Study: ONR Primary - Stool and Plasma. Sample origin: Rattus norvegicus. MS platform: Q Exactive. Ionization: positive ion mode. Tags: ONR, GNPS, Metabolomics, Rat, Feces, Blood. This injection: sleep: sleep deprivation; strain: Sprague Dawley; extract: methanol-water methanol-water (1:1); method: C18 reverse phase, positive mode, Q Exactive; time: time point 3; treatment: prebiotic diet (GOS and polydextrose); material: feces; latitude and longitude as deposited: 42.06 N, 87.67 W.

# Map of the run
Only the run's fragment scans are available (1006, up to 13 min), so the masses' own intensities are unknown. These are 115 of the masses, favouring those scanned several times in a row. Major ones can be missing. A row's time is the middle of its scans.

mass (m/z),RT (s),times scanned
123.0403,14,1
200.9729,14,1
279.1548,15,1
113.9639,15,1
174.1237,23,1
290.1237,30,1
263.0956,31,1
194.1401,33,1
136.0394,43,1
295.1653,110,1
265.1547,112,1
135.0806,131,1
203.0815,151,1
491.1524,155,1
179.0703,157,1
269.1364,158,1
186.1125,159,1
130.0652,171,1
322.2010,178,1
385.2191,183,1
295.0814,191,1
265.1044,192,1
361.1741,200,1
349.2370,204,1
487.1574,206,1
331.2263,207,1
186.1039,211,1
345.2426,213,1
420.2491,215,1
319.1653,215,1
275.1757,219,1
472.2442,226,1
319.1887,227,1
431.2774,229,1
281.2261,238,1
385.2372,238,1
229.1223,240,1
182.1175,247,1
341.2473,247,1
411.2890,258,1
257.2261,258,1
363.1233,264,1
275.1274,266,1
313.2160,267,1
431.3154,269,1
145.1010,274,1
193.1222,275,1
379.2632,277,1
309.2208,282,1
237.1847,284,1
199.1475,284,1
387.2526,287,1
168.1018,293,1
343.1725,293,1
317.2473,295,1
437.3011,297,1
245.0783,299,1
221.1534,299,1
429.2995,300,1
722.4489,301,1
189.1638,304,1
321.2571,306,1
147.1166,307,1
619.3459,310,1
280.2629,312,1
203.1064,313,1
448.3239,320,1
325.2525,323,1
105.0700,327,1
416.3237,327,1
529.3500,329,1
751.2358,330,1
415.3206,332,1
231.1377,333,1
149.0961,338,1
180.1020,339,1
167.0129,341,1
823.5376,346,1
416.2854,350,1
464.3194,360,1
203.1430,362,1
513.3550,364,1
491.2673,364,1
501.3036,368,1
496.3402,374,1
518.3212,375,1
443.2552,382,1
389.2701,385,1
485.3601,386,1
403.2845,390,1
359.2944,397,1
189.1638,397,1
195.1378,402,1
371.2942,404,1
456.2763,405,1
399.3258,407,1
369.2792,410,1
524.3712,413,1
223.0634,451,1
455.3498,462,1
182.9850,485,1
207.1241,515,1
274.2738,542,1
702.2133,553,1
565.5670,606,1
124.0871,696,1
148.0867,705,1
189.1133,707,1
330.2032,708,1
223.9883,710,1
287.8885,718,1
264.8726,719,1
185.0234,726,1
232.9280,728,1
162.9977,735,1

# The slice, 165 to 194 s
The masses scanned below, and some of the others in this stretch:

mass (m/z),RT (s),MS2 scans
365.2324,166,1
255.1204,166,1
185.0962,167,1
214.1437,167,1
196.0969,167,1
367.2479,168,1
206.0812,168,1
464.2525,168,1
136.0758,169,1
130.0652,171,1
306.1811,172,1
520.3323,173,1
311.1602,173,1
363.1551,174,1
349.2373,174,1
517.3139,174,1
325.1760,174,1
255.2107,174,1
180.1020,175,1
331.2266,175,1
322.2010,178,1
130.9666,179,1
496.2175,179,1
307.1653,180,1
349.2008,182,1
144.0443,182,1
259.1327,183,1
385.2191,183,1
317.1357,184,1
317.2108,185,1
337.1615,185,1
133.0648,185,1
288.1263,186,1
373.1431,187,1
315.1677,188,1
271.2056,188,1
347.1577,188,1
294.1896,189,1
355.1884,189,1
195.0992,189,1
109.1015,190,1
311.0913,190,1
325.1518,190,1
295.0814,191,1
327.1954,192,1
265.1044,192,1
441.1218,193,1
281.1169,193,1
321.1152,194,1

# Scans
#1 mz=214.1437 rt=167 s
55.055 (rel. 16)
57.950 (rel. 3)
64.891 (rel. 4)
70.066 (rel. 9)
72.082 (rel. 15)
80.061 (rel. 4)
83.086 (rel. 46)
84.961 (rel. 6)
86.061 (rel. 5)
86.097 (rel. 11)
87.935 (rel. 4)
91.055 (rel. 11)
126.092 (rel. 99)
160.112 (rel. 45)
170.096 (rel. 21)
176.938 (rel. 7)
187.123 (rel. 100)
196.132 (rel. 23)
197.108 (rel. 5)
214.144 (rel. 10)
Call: Composition C11H20NO3+; not identified further.
Peaks: 55.055: C4H7+; 70.066: C4H8N+; 72.082: C4H10N+; 83.086: C6H11+; 86.061: C4H8NO+; 86.097: C5H12N+; 91.055: C7H7+; 126.092: C7H12NO+; 160.112: C11H14N+; 214.144: precursor

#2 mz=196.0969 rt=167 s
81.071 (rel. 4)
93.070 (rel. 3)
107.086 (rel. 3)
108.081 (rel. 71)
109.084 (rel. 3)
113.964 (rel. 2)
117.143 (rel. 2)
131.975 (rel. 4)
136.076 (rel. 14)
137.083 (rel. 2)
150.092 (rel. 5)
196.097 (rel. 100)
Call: Composition C10H14NO3+; not identified further.
Peaks: 81.071: C6H9+; 108.081: C7H10N+; 136.076: C8H10NO+; 150.092: C9H12NO+; 196.097: precursor

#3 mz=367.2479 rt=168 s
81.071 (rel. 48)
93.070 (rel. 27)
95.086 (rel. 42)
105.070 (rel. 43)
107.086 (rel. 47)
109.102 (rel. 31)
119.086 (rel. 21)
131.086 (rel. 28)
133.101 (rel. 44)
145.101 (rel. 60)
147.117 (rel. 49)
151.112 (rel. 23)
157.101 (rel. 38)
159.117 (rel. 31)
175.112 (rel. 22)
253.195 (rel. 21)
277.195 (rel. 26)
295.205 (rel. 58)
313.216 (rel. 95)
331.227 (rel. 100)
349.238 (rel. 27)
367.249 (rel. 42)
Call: Ion C21H35O5+, likely [M+H]+ of C21H34O5; structure open. Class: Steroids and steroid derivatives.
Peaks: 81.071: C6H9+; 93.070: C7H9+; 95.086: C7H11+; 105.070: C8H9+; 107.086: C8H11+; 109.102: C8H13+; 119.086: C9H11+; 131.086: C10H11+; 133.101: C10H13+; 145.101: C11H13+; 147.117: C11H15+; 151.112: C10H15O+; 157.101: C12H13+; 159.117: C12H15+; 175.112: C12H15O+; 253.195: C19H25+; 277.195: C21H25+; 313.216: C21H29O2+; 331.227: C21H31O3+; 349.238: C21H33O4+; 367.249: precursor
Possible structures for C21H34O5 [M+H]+ (probability): Cortolone, CC12CCC(O)CC1CCC1C2C(=O)CC2(C)C1CCC2(O)C(O)CO 0.19; CC12CC(=O)C3C(CCC4C(O)C(O)CCC43C)C1CCC2C(O)CO (in silico) 0.03; something else 0.78

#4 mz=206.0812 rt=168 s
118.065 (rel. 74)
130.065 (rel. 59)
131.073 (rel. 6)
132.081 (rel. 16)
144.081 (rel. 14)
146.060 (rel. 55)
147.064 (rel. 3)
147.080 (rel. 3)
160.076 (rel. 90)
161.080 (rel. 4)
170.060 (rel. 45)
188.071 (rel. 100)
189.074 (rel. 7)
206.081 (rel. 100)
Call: Putatively Indolelactic acid (C11H11NO3, [M+H]+): O=C(O)C(O)Cc1c[nH]c2ccccc12.
Peaks: 118.065: C8H8N+ (piece *c1c[nH]c2ccccc12); 130.065: C9H8N+ indolylmethyl (quinolinium); 132.081: C9H10N+ (piece *Cc1c[nH]c2ccccc12); 144.081: C10H10N+; 146.060: C9H8NO+; 160.076: C10H10NO+; 170.060: C11H8NO+; 188.071: C11H10NO2+; 206.081: precursor

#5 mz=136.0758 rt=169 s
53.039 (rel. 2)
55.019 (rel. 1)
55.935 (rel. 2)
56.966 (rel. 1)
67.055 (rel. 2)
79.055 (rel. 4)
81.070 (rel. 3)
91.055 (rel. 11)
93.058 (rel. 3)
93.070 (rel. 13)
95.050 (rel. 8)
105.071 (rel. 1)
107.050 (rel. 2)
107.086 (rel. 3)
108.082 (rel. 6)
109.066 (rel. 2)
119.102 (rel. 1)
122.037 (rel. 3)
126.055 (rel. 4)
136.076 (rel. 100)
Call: Composition C8H10NO+; not identified further. May be an in-source fragment.
Peaks: 53.039: C4H5+; 55.019: C3H3O+; 67.055: C5H7+; 79.055: C6H7+; 81.070: C6H9+; 91.055: C7H7+; 93.070: C7H9+; 95.050: C6H7O+; 107.050: C7H7O+; 108.082: C7H10N+; 109.066: C7H9O+; 136.076: precursor

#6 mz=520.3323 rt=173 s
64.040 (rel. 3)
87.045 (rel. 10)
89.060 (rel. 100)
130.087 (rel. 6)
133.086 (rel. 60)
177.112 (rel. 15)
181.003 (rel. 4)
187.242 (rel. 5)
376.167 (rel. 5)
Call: C22H46O12, seen as [M+NH4]+; assigned to undecaethylene glycol, OCCOCCOCCOCCOCCOCCOCCOCCOCCOCCOCCO. Class: Organooxygen compounds.
Peaks: 87.045: C4H7O2+; 89.060: C4H9O2+ (piece *CCOCCO); 133.086: C6H13O3+ (piece *CCOCCOCCO); 177.112: C8H17O4+ (piece *CCOCCOCCOCCO)
Possible structures for C22H46O12 [M+NH4]+ (probability): undecaethylene glycol, OCCOCCOCCOCCOCCOCCOCCOCCOCCOCCOCCO 0.95; something else 0.05

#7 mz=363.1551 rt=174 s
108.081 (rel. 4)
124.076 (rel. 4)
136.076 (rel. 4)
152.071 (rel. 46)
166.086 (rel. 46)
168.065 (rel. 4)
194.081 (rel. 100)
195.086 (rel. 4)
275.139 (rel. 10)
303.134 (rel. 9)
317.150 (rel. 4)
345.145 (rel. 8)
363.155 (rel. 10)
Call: Tentative composition C18H23N2O6+.
Peaks: 136.076: C8H10NO+; 152.071: C8H10NO2+; 166.086: C9H12NO2+; 194.081: C10H12NO3+; 275.139: C15H19N2O3+; 303.134: C16H19N2O4+; 317.150: C17H21N2O4+; 345.145: C18H21N2O5+; 363.155: precursor

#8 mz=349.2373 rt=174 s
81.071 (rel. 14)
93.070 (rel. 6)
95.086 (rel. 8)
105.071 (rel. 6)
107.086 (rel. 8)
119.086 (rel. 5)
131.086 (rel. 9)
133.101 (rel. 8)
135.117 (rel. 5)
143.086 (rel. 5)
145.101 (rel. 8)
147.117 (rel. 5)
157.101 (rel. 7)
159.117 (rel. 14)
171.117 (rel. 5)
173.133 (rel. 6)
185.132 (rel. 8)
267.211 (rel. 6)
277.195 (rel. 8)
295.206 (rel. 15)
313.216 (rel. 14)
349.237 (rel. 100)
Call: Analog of ALFADOLONE (aDOLONE) ACETATE, BP STANDARD (CC(=O)OCC(=O)C1CCC2C3CCC4CC(O)CCC4(C)C3C(=O)CC12C); mass difference -42.0106, -C2H2O. That gives C21H32O4 ([M+H]+). The link is tentative.
Peaks: 93.070: C7H9+; 105.071: C8H9+; 107.086: C8H11+; 119.086: C9H11+; 131.086: C10H11+; 133.101: C10H13+; 135.117: C10H15+; 143.086: C11H11+; 145.101: C11H13+; 147.117: C11H15+; 157.101: C12H13+; 159.117: C12H15+; 171.117: C13H15+; 173.133: C13H17+; 185.132: C14H17+; 267.211: C20H27+; 277.195: C21H25+; 295.206: C21H27O+; 313.216: C21H29O2+; 349.237: precursor

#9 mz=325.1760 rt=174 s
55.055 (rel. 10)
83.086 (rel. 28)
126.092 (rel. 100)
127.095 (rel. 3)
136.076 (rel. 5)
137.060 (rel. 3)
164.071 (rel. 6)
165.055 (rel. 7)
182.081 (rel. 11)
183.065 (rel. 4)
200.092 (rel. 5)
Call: Tentative composition C16H25N2O5+.
Peaks: 55.055: C4H7+; 83.086: C6H11+; 126.092: C7H12NO+; 136.076: C8H10NO+; 164.071: C9H10NO2+; 165.055: C9H9O3+; 182.081: C9H12NO3+; 183.065: C9H11O4+; 200.092: C9H14NO4+

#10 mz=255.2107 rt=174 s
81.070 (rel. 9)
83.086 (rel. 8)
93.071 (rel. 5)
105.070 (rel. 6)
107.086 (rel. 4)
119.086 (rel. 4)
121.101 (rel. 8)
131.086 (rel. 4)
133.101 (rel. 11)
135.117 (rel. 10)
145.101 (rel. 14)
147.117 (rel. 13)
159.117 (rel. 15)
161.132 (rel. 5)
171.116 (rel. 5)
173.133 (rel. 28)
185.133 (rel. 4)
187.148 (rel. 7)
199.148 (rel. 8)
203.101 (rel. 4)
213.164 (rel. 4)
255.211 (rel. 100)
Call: Composition C19H27+; not identified further. Class: Steroids and steroid derivatives.
Peaks: 81.070: C6H9+; 83.086: C6H11+; 93.071: C7H9+; 105.070: C8H9+; 107.086: C8H11+; 119.086: C9H11+; 121.101: C9H13+; 131.086: C10H11+; 133.101: C10H13+; 135.117: C10H15+; 145.101: C11H13+; 147.117: C11H15+; 159.117: C12H15+; 161.132: C12H17+; 173.133: C13H17+; 185.133: C14H17+; 187.148: C14H19+; 199.148: C15H19+; 213.164: C16H21+; 255.211: precursor

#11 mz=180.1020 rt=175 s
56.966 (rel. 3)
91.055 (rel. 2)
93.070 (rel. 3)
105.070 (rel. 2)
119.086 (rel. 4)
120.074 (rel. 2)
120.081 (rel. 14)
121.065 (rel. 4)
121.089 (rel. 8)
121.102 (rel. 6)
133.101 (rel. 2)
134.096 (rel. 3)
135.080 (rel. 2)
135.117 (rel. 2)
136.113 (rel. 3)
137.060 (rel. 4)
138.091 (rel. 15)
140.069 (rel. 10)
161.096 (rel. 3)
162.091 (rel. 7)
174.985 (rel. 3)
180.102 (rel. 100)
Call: Composition C10H14NO2+; not identified further.
Peaks: 91.055: C7H7+; 93.070: C7H9+; 105.070: C8H9+; 119.086: C9H11+; 120.081: C8H10N+; 121.065: C8H9O+; 121.089: C8H11N+•; 121.102: C9H13+; 134.096: C9H12N+; 135.080: C9H11O+; 136.113: C9H14N+; 137.060: C8H9O2+; 138.091: C8H12NO+; 162.091: C10H12NO+; 180.102: precursor

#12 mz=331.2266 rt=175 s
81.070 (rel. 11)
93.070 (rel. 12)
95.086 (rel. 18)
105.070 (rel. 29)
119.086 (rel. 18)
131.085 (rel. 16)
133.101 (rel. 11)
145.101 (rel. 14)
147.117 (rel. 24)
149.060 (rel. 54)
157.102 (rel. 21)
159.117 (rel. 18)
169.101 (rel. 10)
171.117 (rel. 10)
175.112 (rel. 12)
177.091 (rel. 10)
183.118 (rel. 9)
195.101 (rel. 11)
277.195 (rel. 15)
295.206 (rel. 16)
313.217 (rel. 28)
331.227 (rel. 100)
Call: Appears at about the same time as scan 8, and the two masses fit one molecule, C21H32O4, as [M+H]+ there and [M+H-H2O]+ here. So this ion is probably C21H31O3+.
Peaks: 81.070: C6H9+; 93.070: C7H9+; 95.086: C7H11+; 105.070: C8H9+; 119.086: C9H11+; 131.085: C10H11+; 133.101: C10H13+; 145.101: C11H13+; 147.117: C11H15+; 149.060: C9H9O2+; 157.102: C12H13+; 159.117: C12H15+; 169.101: C13H13+; 171.117: C13H15+; 175.112: C12H15O+; 177.091: C11H13O2+; 183.118: C14H15+; 195.101: C11H15O3+; 277.195: C21H25+; 295.206: C21H27O+; 313.217: C21H29O2+; 331.227: precursor

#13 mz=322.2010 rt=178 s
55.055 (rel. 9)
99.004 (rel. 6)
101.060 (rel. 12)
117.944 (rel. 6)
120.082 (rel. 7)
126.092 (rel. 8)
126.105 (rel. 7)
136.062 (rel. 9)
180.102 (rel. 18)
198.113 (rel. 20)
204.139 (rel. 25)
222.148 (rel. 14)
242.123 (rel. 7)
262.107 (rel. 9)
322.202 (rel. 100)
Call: Composition C18H28NO4+; not identified further.
Peaks: 55.055: C4H7+; 101.060: C5H9O2+; 120.082: C8H10N+; 126.092: C7H12NO+; 180.102: C10H14NO2+; 198.113: C10H16NO3+; 204.139: C13H18NO+; 222.148: C13H20NO2+; 322.202: precursor

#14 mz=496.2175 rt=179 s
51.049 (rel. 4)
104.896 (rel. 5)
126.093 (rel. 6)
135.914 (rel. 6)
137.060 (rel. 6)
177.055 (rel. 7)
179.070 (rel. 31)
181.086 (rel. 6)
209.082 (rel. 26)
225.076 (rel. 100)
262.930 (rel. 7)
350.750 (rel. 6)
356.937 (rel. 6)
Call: Ion C24H34NO10+, likely [M+NH4]+ of C24H30O10; structure open.
Peaks: 137.060: C8H9O2+; 177.055: C10H9O3+; 179.070: C10H11O3+; 181.086: C10H13O3+; 209.082: C11H13O4+; 225.076: C11H13O5+

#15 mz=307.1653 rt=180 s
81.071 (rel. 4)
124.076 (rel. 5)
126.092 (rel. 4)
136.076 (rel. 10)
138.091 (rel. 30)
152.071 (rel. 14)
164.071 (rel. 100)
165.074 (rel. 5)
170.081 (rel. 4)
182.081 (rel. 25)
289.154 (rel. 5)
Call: Composition C16H23N2O4+; not identified further.
Peaks: 124.076: C7H10NO+; 126.092: C7H12NO+; 136.076: C8H10NO+; 138.091: C8H12NO+; 152.071: C8H10NO2+; 164.071: C9H10NO2+; 182.081: C9H12NO3+

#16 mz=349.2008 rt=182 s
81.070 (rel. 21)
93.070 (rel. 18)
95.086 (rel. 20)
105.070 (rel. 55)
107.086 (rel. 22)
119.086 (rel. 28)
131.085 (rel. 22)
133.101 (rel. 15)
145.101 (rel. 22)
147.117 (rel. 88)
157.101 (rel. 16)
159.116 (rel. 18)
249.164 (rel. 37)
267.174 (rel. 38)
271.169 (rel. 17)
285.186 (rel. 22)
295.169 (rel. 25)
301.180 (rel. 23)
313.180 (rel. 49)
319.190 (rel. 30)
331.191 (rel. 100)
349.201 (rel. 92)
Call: Ion C20H29O5+, likely [M+H]+ of C20H28O5; structure open.
Peaks: 81.070: C6H9+; 93.070: C7H9+; 95.086: C7H11+; 105.070: C8H9+; 107.086: C8H11+; 119.086: C9H11+; 131.085: C10H11+; 133.101: C10H13+; 145.101: C11H13+; 147.117: C11H15+; 157.101: C12H13+; 159.116: C12H15+; 249.164: C19H21+; 267.174: C19H23O+; 271.169: C18H23O2+; 285.186: C19H25O2+; 295.169: C20H23O2+; 301.180: C19H25O3+; 313.180: C20H25O3+; 331.191: C20H27O4+; 349.201: precursor

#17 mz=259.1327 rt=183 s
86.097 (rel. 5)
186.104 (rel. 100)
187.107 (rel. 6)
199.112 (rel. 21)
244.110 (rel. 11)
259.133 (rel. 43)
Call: Composition C16H19O3+; not identified further.
Peaks: 186.104: C13H14O+•; 199.112: C14H15O+; 244.110: C15H16O3+•; 259.133: precursor

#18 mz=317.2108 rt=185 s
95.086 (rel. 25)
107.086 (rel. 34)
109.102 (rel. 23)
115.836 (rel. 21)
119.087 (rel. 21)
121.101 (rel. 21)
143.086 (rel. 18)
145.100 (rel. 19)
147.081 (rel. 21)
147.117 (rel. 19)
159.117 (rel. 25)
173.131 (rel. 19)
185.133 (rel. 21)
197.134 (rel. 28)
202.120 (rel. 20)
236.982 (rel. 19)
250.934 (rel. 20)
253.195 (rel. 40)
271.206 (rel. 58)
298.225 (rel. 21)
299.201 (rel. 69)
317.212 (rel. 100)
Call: Composition C20H29O3+; not identified further.
Peaks: 95.086: C7H11+; 107.086: C8H11+; 109.102: C8H13+; 121.101: C9H13+; 143.086: C11H11+; 147.081: C10H11O+; 147.117: C11H15+; 159.117: C12H15+; 185.133: C14H17+; 253.195: C19H25+; 271.206: C19H27O+; 299.201: C20H27O2+; 317.212: precursor

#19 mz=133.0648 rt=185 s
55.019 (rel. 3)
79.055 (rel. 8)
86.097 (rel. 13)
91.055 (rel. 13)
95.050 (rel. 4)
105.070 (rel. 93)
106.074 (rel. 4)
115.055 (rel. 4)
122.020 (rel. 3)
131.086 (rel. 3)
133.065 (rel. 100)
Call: cinnamaldehyde, C9H8O, [M+H]+, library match (level 2). SMILES O=CC=Cc1ccccc1.
Peaks: 55.019: C3H3O+; 79.055: C6H7+; 91.055: C7H7+; 105.070: C8H9+; 115.055: C9H7+; 133.065: precursor

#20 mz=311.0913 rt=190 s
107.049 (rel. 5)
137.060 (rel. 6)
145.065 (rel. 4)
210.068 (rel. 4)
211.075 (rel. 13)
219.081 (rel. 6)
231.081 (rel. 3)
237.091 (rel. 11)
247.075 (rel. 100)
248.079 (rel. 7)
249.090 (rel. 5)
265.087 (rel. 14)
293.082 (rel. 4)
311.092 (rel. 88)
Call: Ion C18H15O5+, likely [M+H]+ of C18H14O5; structure open.
Peaks: 107.049: C7H7O+; 137.060: C8H9O2+; 145.065: C10H9O+; 211.075: C14H11O2+; 219.081: C16H11O+; 237.091: C16H13O2+; 247.075: C17H11O2+; 265.087: C17H13O3+; 311.092: precursor

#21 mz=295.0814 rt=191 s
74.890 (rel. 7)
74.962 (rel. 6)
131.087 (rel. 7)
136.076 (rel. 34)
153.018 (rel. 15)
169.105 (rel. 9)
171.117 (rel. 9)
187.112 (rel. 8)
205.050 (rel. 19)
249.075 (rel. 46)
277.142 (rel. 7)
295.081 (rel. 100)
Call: Ion C14H15O7+, likely [M+H]+ of C14H14O7; structure open. A better scan would help confirm this.
Peaks: 131.087: C10H11+; 153.018: C7H5O4+; 205.050: C11H9O4+; 249.075: C13H13O5+; 295.081: precursor
Possible structures for C14H14O7 [M+H]+ (probability): O=C(O)C(O)CCCc1cc(=O)c2c(O)cc(O)cc2o1 (in silico) 0.13; something else 0.87

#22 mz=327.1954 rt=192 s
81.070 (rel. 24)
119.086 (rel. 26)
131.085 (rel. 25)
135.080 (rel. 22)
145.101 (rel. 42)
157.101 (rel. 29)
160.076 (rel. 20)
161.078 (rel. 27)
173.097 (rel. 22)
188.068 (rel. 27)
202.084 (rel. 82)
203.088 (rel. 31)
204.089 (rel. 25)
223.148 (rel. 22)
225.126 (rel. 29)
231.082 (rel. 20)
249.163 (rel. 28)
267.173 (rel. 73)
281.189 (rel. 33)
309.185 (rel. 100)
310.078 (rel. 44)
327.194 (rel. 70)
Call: Composition C21H27O3+; not identified further.

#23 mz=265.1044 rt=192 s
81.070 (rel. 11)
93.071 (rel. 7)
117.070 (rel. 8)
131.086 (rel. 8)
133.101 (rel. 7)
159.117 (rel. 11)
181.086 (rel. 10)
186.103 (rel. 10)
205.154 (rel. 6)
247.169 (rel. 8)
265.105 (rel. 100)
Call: Tentative composition C12H18NaO5+. This ion alone may not settle the call.
Peaks: 81.070: C6H9+; 93.071: C7H9+; 117.070: C9H9+; 131.086: C10H11+; 133.101: C10H13+; 181.086: C10H13O3+; 265.105: precursor

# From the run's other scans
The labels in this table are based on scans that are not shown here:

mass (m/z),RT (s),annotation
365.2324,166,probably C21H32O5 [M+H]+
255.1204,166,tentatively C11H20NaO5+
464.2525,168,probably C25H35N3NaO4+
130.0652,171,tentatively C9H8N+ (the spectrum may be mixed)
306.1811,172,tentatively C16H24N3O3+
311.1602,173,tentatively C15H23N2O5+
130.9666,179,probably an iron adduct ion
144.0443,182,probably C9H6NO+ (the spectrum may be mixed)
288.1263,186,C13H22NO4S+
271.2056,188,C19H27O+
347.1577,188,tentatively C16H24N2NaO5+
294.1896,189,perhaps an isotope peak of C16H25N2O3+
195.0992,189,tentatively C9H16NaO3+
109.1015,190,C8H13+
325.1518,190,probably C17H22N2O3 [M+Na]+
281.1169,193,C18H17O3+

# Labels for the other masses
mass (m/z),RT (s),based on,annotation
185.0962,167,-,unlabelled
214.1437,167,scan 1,C11H20NO3+
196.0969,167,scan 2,C10H14NO3+
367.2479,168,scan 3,probably C21H34O5 [M+H]+
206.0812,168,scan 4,"putatively Indolelactic acid, C11H11NO3 [M+H]+"
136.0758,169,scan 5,C8H10NO+
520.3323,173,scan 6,"undecaethylene glycol, C22H46O12 [M+NH4]+, usually a lab contaminant"
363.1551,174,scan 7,tentatively C18H23N2O6+
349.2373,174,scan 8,probably C21H32O4 [M+H]+
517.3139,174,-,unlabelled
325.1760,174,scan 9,tentatively C16H25N2O5+
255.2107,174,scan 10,C19H27+
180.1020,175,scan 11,C10H14NO2+
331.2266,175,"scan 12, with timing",probably [M+H-H2O]+ of the molecule that gives 349.2373 (C21H32O4)
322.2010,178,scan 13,C18H28NO4+
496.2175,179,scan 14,probably C24H30O10 [M+NH4]+
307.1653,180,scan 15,C16H23N2O4+
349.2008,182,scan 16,probably C20H28O5 [M+H]+
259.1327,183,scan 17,C16H19O3+
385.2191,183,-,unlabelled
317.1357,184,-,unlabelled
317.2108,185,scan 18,C20H29O3+
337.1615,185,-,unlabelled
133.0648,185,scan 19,"putatively cinnamaldehyde, C9H8O [M+H]+"
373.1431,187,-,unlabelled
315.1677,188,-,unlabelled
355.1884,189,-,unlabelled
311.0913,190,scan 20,probably C18H14O5 [M+H]+
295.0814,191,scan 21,probably C14H14O7 [M+H]+
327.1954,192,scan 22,probably C21H27O3+
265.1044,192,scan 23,tentatively C12H18NaO5+
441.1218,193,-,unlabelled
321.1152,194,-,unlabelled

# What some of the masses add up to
- At 174 s, 2 masses probably come from one molecule, C21H32O4: 349.2373 [M+H]+ and 331.2266 [M+H-H2O]+.